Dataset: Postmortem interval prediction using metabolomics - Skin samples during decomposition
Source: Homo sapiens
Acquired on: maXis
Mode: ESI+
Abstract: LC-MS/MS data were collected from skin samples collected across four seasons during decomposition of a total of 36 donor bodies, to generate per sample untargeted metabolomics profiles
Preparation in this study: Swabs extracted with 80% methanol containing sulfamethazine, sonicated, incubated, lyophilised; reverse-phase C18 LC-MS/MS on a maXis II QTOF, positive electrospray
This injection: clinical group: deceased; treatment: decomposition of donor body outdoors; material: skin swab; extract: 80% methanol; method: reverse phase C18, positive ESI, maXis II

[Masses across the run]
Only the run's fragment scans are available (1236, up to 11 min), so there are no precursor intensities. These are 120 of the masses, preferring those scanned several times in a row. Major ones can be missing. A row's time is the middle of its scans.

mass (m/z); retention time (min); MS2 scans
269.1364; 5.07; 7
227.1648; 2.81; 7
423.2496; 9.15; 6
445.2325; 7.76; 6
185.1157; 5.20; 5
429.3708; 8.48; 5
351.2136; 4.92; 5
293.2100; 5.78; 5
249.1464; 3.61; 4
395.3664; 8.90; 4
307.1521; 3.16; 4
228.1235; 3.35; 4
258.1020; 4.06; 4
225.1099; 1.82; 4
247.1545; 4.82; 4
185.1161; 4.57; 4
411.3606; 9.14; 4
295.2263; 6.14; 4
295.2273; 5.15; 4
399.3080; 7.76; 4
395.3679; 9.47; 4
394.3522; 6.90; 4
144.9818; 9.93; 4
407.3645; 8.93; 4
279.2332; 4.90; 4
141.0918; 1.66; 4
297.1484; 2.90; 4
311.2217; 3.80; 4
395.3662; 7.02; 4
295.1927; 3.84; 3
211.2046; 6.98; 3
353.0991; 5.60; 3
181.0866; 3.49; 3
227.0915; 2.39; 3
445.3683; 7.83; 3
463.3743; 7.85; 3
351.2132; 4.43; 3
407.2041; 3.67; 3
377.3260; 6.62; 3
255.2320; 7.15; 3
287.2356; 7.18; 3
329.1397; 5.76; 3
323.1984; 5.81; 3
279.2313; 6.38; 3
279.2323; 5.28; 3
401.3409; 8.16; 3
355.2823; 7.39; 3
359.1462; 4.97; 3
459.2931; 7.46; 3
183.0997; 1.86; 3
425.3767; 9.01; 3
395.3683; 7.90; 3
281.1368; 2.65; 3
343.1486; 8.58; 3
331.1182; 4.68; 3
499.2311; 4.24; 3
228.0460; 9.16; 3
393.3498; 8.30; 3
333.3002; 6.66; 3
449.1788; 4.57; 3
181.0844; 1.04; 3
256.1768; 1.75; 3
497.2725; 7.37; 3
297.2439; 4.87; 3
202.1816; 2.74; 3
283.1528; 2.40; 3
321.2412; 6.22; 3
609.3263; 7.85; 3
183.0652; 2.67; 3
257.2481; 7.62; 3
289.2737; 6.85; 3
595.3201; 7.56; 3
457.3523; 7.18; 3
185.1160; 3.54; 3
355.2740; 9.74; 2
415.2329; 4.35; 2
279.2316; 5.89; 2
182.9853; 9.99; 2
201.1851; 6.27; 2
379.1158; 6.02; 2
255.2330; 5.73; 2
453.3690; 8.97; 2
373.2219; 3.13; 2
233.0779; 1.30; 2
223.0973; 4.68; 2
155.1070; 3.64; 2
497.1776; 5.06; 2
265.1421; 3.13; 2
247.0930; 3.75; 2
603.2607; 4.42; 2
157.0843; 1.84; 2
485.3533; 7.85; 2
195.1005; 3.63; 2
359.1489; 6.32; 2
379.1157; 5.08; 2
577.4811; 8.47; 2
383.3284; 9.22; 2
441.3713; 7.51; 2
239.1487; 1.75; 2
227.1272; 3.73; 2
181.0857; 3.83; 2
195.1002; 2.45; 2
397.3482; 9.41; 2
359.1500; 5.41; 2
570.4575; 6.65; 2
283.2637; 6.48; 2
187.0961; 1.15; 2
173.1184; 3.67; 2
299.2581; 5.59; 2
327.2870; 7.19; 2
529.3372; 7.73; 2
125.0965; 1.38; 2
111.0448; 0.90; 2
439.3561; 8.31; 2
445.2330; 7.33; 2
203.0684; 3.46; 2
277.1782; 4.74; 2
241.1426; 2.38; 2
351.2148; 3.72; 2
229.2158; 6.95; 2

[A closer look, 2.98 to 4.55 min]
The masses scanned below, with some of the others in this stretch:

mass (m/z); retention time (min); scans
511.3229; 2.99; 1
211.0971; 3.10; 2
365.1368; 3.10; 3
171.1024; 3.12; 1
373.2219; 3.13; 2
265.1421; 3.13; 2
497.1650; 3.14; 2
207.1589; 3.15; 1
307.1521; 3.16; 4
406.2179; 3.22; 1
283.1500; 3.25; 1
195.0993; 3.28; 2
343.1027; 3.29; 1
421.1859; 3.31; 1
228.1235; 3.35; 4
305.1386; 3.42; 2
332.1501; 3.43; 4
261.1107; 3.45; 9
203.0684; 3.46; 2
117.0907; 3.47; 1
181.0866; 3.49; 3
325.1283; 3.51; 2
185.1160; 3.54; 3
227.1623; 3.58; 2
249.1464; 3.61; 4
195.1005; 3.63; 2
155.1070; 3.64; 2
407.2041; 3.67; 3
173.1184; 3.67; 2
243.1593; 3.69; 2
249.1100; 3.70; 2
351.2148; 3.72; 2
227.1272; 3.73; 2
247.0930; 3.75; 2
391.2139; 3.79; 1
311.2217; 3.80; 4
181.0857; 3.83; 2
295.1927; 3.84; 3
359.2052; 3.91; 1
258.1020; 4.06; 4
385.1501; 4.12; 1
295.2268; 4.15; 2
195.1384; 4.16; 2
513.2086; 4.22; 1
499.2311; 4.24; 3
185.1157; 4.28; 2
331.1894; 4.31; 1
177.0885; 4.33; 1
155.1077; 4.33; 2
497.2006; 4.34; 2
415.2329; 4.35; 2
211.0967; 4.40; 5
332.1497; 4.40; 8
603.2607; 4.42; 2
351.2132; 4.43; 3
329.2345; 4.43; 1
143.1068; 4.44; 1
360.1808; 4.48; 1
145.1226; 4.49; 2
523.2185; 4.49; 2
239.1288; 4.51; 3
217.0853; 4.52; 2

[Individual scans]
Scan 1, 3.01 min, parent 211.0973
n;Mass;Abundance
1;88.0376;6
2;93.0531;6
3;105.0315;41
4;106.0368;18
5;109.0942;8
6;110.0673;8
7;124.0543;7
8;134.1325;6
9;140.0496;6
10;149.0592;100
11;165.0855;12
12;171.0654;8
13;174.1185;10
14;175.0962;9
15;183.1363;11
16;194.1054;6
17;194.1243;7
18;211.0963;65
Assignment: [M+H]+ of C11H14O4; best candidate, uncertain: 2-(2-Hydroxyethoxy)ethyl benzoate, O=C(OCCOCCO)c1ccccc1. Confidence 0.60.
Candidates for C11H14O4 [M+H]+, with the chance of each:
2-(2-Hydroxyethoxy)ethyl benzoate, O=C(OCCOCCO)c1ccccc1: 0.60
none of these: 0.40
Assigned peaks:
93.0531 C3H9O3+ loss of C8H6O
149.0592 C9H9O2+ loss of C2H6O2
171.0654 C8H11O4+ loss of C3H4
211.0963 precursor

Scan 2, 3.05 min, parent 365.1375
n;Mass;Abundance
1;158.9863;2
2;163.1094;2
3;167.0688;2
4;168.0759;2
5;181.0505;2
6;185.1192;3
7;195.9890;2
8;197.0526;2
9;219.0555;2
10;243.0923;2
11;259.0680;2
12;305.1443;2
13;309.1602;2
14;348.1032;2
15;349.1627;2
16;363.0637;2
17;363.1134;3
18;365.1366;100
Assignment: Best ion formula, uncertain: C20H22NaO5+. This ion alone may not settle the call.

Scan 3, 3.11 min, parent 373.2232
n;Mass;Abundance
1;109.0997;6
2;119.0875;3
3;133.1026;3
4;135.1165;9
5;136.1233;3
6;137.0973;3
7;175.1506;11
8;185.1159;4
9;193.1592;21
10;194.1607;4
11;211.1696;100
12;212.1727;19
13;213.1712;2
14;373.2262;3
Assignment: Tentatively CC1=C(CCC(C)OC2OC(CO)C(O)C(O)C2O)C(C)(C)CC(=O)C1 or a related isomer (C19H32O7, [M+H]+). Confidence 0.56.
Assigned peaks:
109.0997 C8H13+
135.1165 C10H15+
185.1159 C10H17O3+ loss of C9H16O4
193.1592 C13H21O+ loss of C6H12O6
211.1696 C13H23O2+ loss of C6H10O5
373.2262 precursor

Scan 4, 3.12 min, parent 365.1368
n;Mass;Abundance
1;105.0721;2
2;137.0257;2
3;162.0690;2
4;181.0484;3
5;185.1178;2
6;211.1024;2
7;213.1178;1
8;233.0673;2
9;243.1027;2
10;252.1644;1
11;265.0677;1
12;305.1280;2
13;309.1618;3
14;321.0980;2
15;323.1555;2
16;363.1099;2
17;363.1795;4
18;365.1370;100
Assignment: Best ion formula, uncertain: C20H22NaO5+. This ion alone may not settle the call.

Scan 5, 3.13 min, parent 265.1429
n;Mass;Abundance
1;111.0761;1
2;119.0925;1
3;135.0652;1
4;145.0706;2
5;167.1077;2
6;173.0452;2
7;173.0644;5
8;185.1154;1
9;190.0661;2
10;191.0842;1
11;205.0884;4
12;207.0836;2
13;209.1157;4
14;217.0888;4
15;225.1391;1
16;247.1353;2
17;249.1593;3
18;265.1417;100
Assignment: Best ion formula, uncertain: C15H21O4+.

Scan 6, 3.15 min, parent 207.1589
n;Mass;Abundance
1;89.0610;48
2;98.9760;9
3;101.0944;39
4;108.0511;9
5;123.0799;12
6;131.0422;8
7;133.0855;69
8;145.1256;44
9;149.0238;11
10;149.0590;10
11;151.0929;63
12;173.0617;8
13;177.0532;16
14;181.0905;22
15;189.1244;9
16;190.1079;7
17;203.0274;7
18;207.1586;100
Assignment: Tentatively Triethylene glycol monobutyl ether, CCCCOCCOCCOCCO or a related isomer (C10H22O4, [M+H]+).

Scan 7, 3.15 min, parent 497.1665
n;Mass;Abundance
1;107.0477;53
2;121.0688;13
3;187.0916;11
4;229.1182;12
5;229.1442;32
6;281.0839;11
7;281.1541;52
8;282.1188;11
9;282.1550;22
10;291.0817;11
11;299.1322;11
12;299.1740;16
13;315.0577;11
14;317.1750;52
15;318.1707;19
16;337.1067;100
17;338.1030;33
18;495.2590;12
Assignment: Best ion formula, uncertain: C23H29O12+. A better scan would help confirm this. Confidence 0.67.
Candidates for C23H28O12 [M+H]+, with the chance of each:
COc1cc(C(=O)OCC2OC(Oc3cc(OC)c(OC)c(OC)c3)C(O)C(O)C2O)ccc1O: 0.22
none of these: 0.78
Assigned peaks:
107.0477 C7H7O+
229.1442 C12H21O4+
281.0839 C10H17O9+
281.1541 C19H21O2+
299.1322 C11H23O9+ loss of C12H6O3
315.0577 C9H15O12+ loss of C14H14
317.1750 C19H25O4+ loss of C4H4O8
337.1067 C20H17O5+

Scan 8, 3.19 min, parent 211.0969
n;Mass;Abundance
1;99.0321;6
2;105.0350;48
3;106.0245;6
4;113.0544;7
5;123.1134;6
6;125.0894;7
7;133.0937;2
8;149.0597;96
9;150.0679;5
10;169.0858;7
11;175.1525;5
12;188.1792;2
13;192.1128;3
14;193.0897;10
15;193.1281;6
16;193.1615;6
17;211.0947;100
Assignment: Likely 2-(2-Hydroxyethoxy)ethyl benzoate, O=C(OCCOCCO)c1ccccc1 (C11H14O4, [M+H]+). A better scan would help confirm this. Confidence 0.74.
Candidates for C11H14O4 [M+H]+, with the chance of each:
2-(2-Hydroxyethoxy)ethyl benzoate, O=C(OCCOCCO)c1ccccc1: 0.74
none of these: 0.26
Assigned peaks:
105.0350 C7H5O+ benzoyl
149.0597 C9H9O2+ (piece *CCOC(=O)c1ccccc1)
169.0858 C9H13O3+ loss of C2H2O
211.0947 precursor

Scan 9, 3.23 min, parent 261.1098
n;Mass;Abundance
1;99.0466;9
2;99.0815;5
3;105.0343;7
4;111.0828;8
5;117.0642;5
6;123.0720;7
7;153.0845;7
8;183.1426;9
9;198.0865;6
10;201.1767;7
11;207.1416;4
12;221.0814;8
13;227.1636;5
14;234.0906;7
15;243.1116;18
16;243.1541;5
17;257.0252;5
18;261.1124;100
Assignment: Best ion formula, uncertain: C13H18NaO4+. This ion alone may not settle the call.

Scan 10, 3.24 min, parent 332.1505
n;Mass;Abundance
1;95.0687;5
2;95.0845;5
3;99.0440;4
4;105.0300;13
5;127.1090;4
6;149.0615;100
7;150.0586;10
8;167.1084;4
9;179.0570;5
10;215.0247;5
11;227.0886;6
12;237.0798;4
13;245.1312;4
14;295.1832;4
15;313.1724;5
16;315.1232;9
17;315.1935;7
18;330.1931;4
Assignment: Composition C18H22NO5+; not identified further. A better scan would help confirm this. Confidence 0.96.
Assigned peaks:
95.0845 C7H11+
149.0615 C9H9O2+ loss of C9H13NO3
315.1232 C18H19O5+ loss of NH3

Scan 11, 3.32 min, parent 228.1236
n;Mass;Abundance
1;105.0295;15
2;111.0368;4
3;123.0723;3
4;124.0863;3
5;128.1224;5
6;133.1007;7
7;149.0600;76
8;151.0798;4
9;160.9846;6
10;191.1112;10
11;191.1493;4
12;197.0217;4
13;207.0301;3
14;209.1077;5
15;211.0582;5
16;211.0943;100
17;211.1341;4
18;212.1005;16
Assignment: Likely 2-(2-Hydroxyethoxy)ethyl benzoate, O=C(OCCOCCO)c1ccccc1 (C11H14O4, [M+NH4]+). Confidence 0.70. Likely class: Benzene and substituted derivatives. A better scan would help confirm this.
Candidates for C11H14O4 [M+NH4]+, with the chance of each:
2-(2-Hydroxyethoxy)ethyl benzoate, O=C(OCCOCCO)c1ccccc1: 0.70
none of these: 0.30
Assigned peaks:
133.1007 C10H13+ loss of CH5NO4
149.0600 C9H9O2+ (piece *CCOC(=O)c1ccccc1)
211.0943 C11H15O4+ loss of NH3

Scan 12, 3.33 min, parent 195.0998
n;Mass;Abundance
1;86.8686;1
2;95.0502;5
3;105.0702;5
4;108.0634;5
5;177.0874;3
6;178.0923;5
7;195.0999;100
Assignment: C9H16NaO3+; most likely C9H16O3 as [M+Na]+. No structure assigned. This ion alone may not settle the call. Confidence 0.77.
Assigned peaks:
95.0502 C6H7O+
105.0702 C8H9+
177.0874 C9H14NaO2+ loss of H2O
195.0999 precursor

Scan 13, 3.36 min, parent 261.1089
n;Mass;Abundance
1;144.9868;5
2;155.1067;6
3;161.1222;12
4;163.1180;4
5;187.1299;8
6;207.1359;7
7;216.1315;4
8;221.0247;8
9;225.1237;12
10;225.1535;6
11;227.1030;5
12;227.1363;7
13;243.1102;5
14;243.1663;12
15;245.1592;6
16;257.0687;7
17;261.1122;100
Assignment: Best ion formula, uncertain: C13H18NaO4+. This ion alone may not settle the call.

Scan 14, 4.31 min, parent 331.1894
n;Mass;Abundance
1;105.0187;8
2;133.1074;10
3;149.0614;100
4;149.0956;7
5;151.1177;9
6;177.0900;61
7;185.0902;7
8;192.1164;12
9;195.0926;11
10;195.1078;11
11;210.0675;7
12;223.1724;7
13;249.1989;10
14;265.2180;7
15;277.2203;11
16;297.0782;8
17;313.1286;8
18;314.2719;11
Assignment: Best ion formula, uncertain: C20H27O4+. Confidence 0.76.
Assigned peaks:
105.0187 C3H5O4+
149.0614 C9H9O2+ loss of C11H18O2
149.0956 C10H13O+ loss of C10H14O3
177.0900 C11H13O2+ loss of C9H14O2

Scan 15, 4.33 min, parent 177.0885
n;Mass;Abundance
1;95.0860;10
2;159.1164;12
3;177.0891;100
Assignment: Composition C9H14NaO2+; not identified further. This ion alone may not settle the call.

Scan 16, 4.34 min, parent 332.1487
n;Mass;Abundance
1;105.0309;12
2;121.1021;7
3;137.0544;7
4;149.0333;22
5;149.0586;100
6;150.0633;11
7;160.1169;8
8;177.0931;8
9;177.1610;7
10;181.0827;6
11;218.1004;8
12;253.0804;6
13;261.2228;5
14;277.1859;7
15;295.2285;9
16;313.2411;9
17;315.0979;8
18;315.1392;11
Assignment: Best ion formula, uncertain: C18H22NO5+. Confidence 0.59.
Candidates for C18H18O5 [M+NH4]+, with the chance of each:
Diethylene glycol dibenzoate, O=C(OCCOCCOC(=O)c1ccccc1)c1ccccc1: 0.15
none of these: 0.85
Assigned peaks:
121.1021 C9H13+
149.0586 C9H9O2+ loss of C9H13NO3
218.1004 C9H16NO5+ loss of C9H6

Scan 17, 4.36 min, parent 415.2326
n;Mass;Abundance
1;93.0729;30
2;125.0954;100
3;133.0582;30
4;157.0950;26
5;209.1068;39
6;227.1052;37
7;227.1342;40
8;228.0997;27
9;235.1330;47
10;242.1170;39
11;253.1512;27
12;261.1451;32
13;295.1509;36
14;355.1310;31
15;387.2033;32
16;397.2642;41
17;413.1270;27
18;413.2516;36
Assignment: Composition C21H35O8+; not identified further. This ion alone may not settle the call. Some main peaks are unassigned, so the spectrum may be mixed.

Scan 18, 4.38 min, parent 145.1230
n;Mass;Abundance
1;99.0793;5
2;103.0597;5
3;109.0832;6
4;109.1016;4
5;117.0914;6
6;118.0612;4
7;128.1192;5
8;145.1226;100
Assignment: C8H17O2+; most likely C8H16O2 as [M+H]+. No structure assigned. Confidence 0.85.
Candidates for C8H16O2 [M+H]+, with the chance of each:
ethyl hexanoate, CCCCCC(=O)OCC: 0.44
Manzanate, CCCC(C)C(=O)OCC: 0.10
Ethyl 4-methylvalerate, CCOC(=O)CCC(C)C: 0.07
none of these: 0.39
Assigned peaks:
99.0793 C6H11O+ loss of C2H6O
109.1016 C8H13+ loss of 2 H2O
117.0914 C6H13O2+ loss of C2H4
145.1226 precursor

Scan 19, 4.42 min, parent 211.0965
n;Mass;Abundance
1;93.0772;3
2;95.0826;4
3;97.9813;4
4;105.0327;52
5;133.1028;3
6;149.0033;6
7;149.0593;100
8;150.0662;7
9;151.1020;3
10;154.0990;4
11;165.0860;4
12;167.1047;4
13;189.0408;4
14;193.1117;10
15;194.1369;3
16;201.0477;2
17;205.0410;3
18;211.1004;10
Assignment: Likely 2-(2-Hydroxyethoxy)ethyl benzoate, O=C(OCCOCCO)c1ccccc1 (C11H14O4, [M+H]+). A better scan would help confirm this. Confidence 0.77.
Candidates for C11H14O4 [M+H]+, with the chance of each:
2-(2-Hydroxyethoxy)ethyl benzoate, O=C(OCCOCCO)c1ccccc1: 0.77
none of these: 0.23
Assigned peaks:
105.0327 C7H5O+ benzoyl
149.0593 C9H9O2+ (piece *CCOC(=O)c1ccccc1)

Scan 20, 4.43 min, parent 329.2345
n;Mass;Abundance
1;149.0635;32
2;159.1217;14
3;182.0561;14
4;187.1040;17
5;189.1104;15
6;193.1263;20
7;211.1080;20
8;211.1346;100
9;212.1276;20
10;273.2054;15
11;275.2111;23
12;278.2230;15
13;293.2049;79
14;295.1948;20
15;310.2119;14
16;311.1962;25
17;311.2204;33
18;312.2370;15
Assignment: Best ion formula, uncertain: C18H33O5+. A better scan would help confirm this. Some main peaks are unassigned, so the spectrum may be mixed.

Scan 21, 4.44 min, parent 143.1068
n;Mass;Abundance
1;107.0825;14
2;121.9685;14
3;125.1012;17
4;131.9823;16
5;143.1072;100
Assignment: C8H15O2+; most likely C8H14O2 as [M+H]+. No structure assigned.

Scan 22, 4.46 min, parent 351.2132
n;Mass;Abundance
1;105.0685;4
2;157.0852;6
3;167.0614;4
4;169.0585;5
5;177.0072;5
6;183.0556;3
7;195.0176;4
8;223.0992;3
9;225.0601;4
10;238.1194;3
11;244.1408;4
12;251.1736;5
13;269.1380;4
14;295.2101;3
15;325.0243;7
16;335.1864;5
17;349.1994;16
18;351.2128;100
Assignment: Best ion formula, uncertain: C20H31O5+. A better scan would help confirm this.

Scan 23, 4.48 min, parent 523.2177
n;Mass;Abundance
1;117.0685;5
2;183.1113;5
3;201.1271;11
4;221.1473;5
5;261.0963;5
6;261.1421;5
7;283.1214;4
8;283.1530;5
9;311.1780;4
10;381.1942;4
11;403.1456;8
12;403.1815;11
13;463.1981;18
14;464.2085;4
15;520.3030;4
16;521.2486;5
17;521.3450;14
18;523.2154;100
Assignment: Losses from the precursor: C2H4O2 to 463.1981.

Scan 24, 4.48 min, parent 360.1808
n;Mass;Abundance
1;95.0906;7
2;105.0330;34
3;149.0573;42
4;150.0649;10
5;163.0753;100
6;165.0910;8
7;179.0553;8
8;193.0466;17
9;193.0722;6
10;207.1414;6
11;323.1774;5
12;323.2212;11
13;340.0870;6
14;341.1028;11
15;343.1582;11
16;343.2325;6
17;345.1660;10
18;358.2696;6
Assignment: Best ion formula, uncertain: C20H26NO5+. Confidence 0.84.
Assigned peaks:
105.0330 C7H5O+
163.0753 C10H11O2+ loss of C10H15NO3
165.0910 C10H13O2+ loss of C10H13NO3

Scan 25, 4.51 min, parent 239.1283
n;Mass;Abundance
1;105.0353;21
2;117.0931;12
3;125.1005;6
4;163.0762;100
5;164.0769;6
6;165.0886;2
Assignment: C13H19O4+; most likely C13H18O4 as [M+H]+. No structure assigned. A better scan would help confirm this. Confidence 0.93.
Candidates for C13H18O4 [M+H]+, with the chance of each:
1-(2-hydroxypropoxy)propan-2-yl benzoate, CC(O)COCC(C)OC(=O)c1ccccc1: 0.17
1-(1-hydroxypropan-2-yloxy)propan-2-yl benzoate, CC(CO)OCC(C)OC(=O)c1ccccc1: 0.08
2-(2-hydroxypropoxy)propyl benzoate, CC(O)COC(C)COC(=O)c1ccccc1: 0.08
3-(3-hydroxypropoxy)propyl benzoate, O=C(OCCCOCCCO)c1ccccc1: 0.05
2-(1-hydroxypropan-2-yloxy)propyl benzoate, CC(CO)OC(C)COC(=O)c1ccccc1: 0.04
none of these: 0.58
Assigned peaks:
105.0353 C7H5O+ loss of C6H14O3
163.0762 C10H11O2+ loss of C3H8O2

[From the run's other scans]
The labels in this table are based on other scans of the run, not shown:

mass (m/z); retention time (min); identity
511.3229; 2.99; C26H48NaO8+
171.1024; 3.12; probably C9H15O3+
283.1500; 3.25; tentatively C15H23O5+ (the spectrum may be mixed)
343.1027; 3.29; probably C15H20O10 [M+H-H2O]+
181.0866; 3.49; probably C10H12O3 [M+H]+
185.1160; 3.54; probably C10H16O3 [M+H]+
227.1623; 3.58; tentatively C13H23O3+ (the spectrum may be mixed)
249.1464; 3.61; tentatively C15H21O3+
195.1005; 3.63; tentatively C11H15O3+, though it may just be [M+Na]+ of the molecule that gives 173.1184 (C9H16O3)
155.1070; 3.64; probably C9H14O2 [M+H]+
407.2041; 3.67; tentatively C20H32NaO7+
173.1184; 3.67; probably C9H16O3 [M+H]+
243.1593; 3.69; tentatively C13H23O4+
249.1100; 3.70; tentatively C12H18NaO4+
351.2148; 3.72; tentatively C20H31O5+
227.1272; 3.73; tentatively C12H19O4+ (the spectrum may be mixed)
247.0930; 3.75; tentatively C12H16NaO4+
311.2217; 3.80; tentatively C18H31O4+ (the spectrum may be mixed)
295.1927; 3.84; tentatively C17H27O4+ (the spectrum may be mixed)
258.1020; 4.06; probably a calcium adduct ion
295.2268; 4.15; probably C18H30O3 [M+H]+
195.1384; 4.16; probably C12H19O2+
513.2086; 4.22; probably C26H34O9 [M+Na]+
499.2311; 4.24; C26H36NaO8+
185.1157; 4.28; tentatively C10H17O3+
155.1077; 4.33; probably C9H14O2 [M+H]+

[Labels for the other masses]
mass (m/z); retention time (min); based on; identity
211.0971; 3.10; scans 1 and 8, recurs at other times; likely 2-(2-Hydroxyethoxy)ethyl benzoate, C11H14O4 [M+H]+, usually a lab contaminant (perhaps background, or a peak's tail)
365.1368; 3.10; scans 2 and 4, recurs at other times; tentatively C20H22NaO5+ (perhaps background, or a peak's tail)
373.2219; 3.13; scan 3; tentatively CC1=C(CCC(C)OC2OC(CO)C(O)C(O)C2O)C(C)(C)CC(=O)C1 or an isomer, C19H32O7 [M+H]+
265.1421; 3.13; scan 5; tentatively C15H21O4+
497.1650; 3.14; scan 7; tentatively C23H29O12+
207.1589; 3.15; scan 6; tentatively Triethylene glycol monobutyl ether or an isomer, C10H22O4 [M+H]+, usually a lab contaminant
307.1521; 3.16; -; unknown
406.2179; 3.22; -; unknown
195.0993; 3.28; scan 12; probably C9H16O3 [M+Na]+
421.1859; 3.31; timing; probably [2M+H]+ of the molecule that gives 228.1235 (likely 2-(2-Hydroxyethoxy)ethyl benzoate), usually a lab contaminant
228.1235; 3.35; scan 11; likely 2-(2-Hydroxyethoxy)ethyl benzoate, C11H14O4 [M+NH4]+, usually a lab contaminant
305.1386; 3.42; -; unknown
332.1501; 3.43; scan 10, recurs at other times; probably C18H22NO5+ (perhaps background, or a peak's tail)
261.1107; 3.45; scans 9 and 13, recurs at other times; tentatively C13H18NaO4+ (perhaps background, or a peak's tail)
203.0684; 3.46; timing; probably [M+Na]+ of the molecule that gives 181.0866 (C10H12O3)
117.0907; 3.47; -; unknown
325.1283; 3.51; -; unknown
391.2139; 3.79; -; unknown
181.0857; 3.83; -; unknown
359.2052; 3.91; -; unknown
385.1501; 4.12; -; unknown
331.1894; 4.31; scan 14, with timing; tentatively C20H27O4+, though it may just be [2M+Na]+ of the molecule that gives 155.1077 (C9H14O2)
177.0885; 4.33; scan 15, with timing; probably [M+Na]+ of the molecule that gives 155.1077 (C9H14O2)
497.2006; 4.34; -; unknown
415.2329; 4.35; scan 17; probably C21H35O8+ (the spectrum may be mixed)
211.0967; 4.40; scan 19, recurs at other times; likely 2-(2-Hydroxyethoxy)ethyl benzoate, C11H14O4 [M+H]+, usually a lab contaminant (perhaps background, or a peak's tail)
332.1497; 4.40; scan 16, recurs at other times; tentatively C18H22NO5+ (perhaps background, or a peak's tail)
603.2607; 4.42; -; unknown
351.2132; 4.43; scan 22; tentatively C20H31O5+
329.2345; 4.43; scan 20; tentatively C18H33O5+ (the spectrum may be mixed)
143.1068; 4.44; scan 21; probably C8H14O2 [M+H]+
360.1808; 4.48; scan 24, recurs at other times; tentatively C20H26NO5+ (perhaps background, or a peak's tail)
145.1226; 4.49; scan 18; probably C8H16O2 [M+H]+
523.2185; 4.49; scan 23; unknown
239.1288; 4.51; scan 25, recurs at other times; probably C13H18O4 [M+H]+ (perhaps background, or a peak's tail)
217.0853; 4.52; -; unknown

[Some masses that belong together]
- At 3.35 min, 2 masses probably come from one molecule, likely 2-(2-Hydroxyethoxy)ethyl benzoate (C11H14O4), usually a lab contaminant: 228.1235 [M+NH4]+ and 421.1859 [2M+H]+.
- At 3.49 min, 2 masses probably come from one molecule, C10H12O3: 181.0866 [M+H]+ and 203.0684 [M+Na]+.
- At 4.33 min, 2 masses probably come from one molecule, C9H14O2: 155.1077 [M+H]+ and 177.0885 [M+Na]+.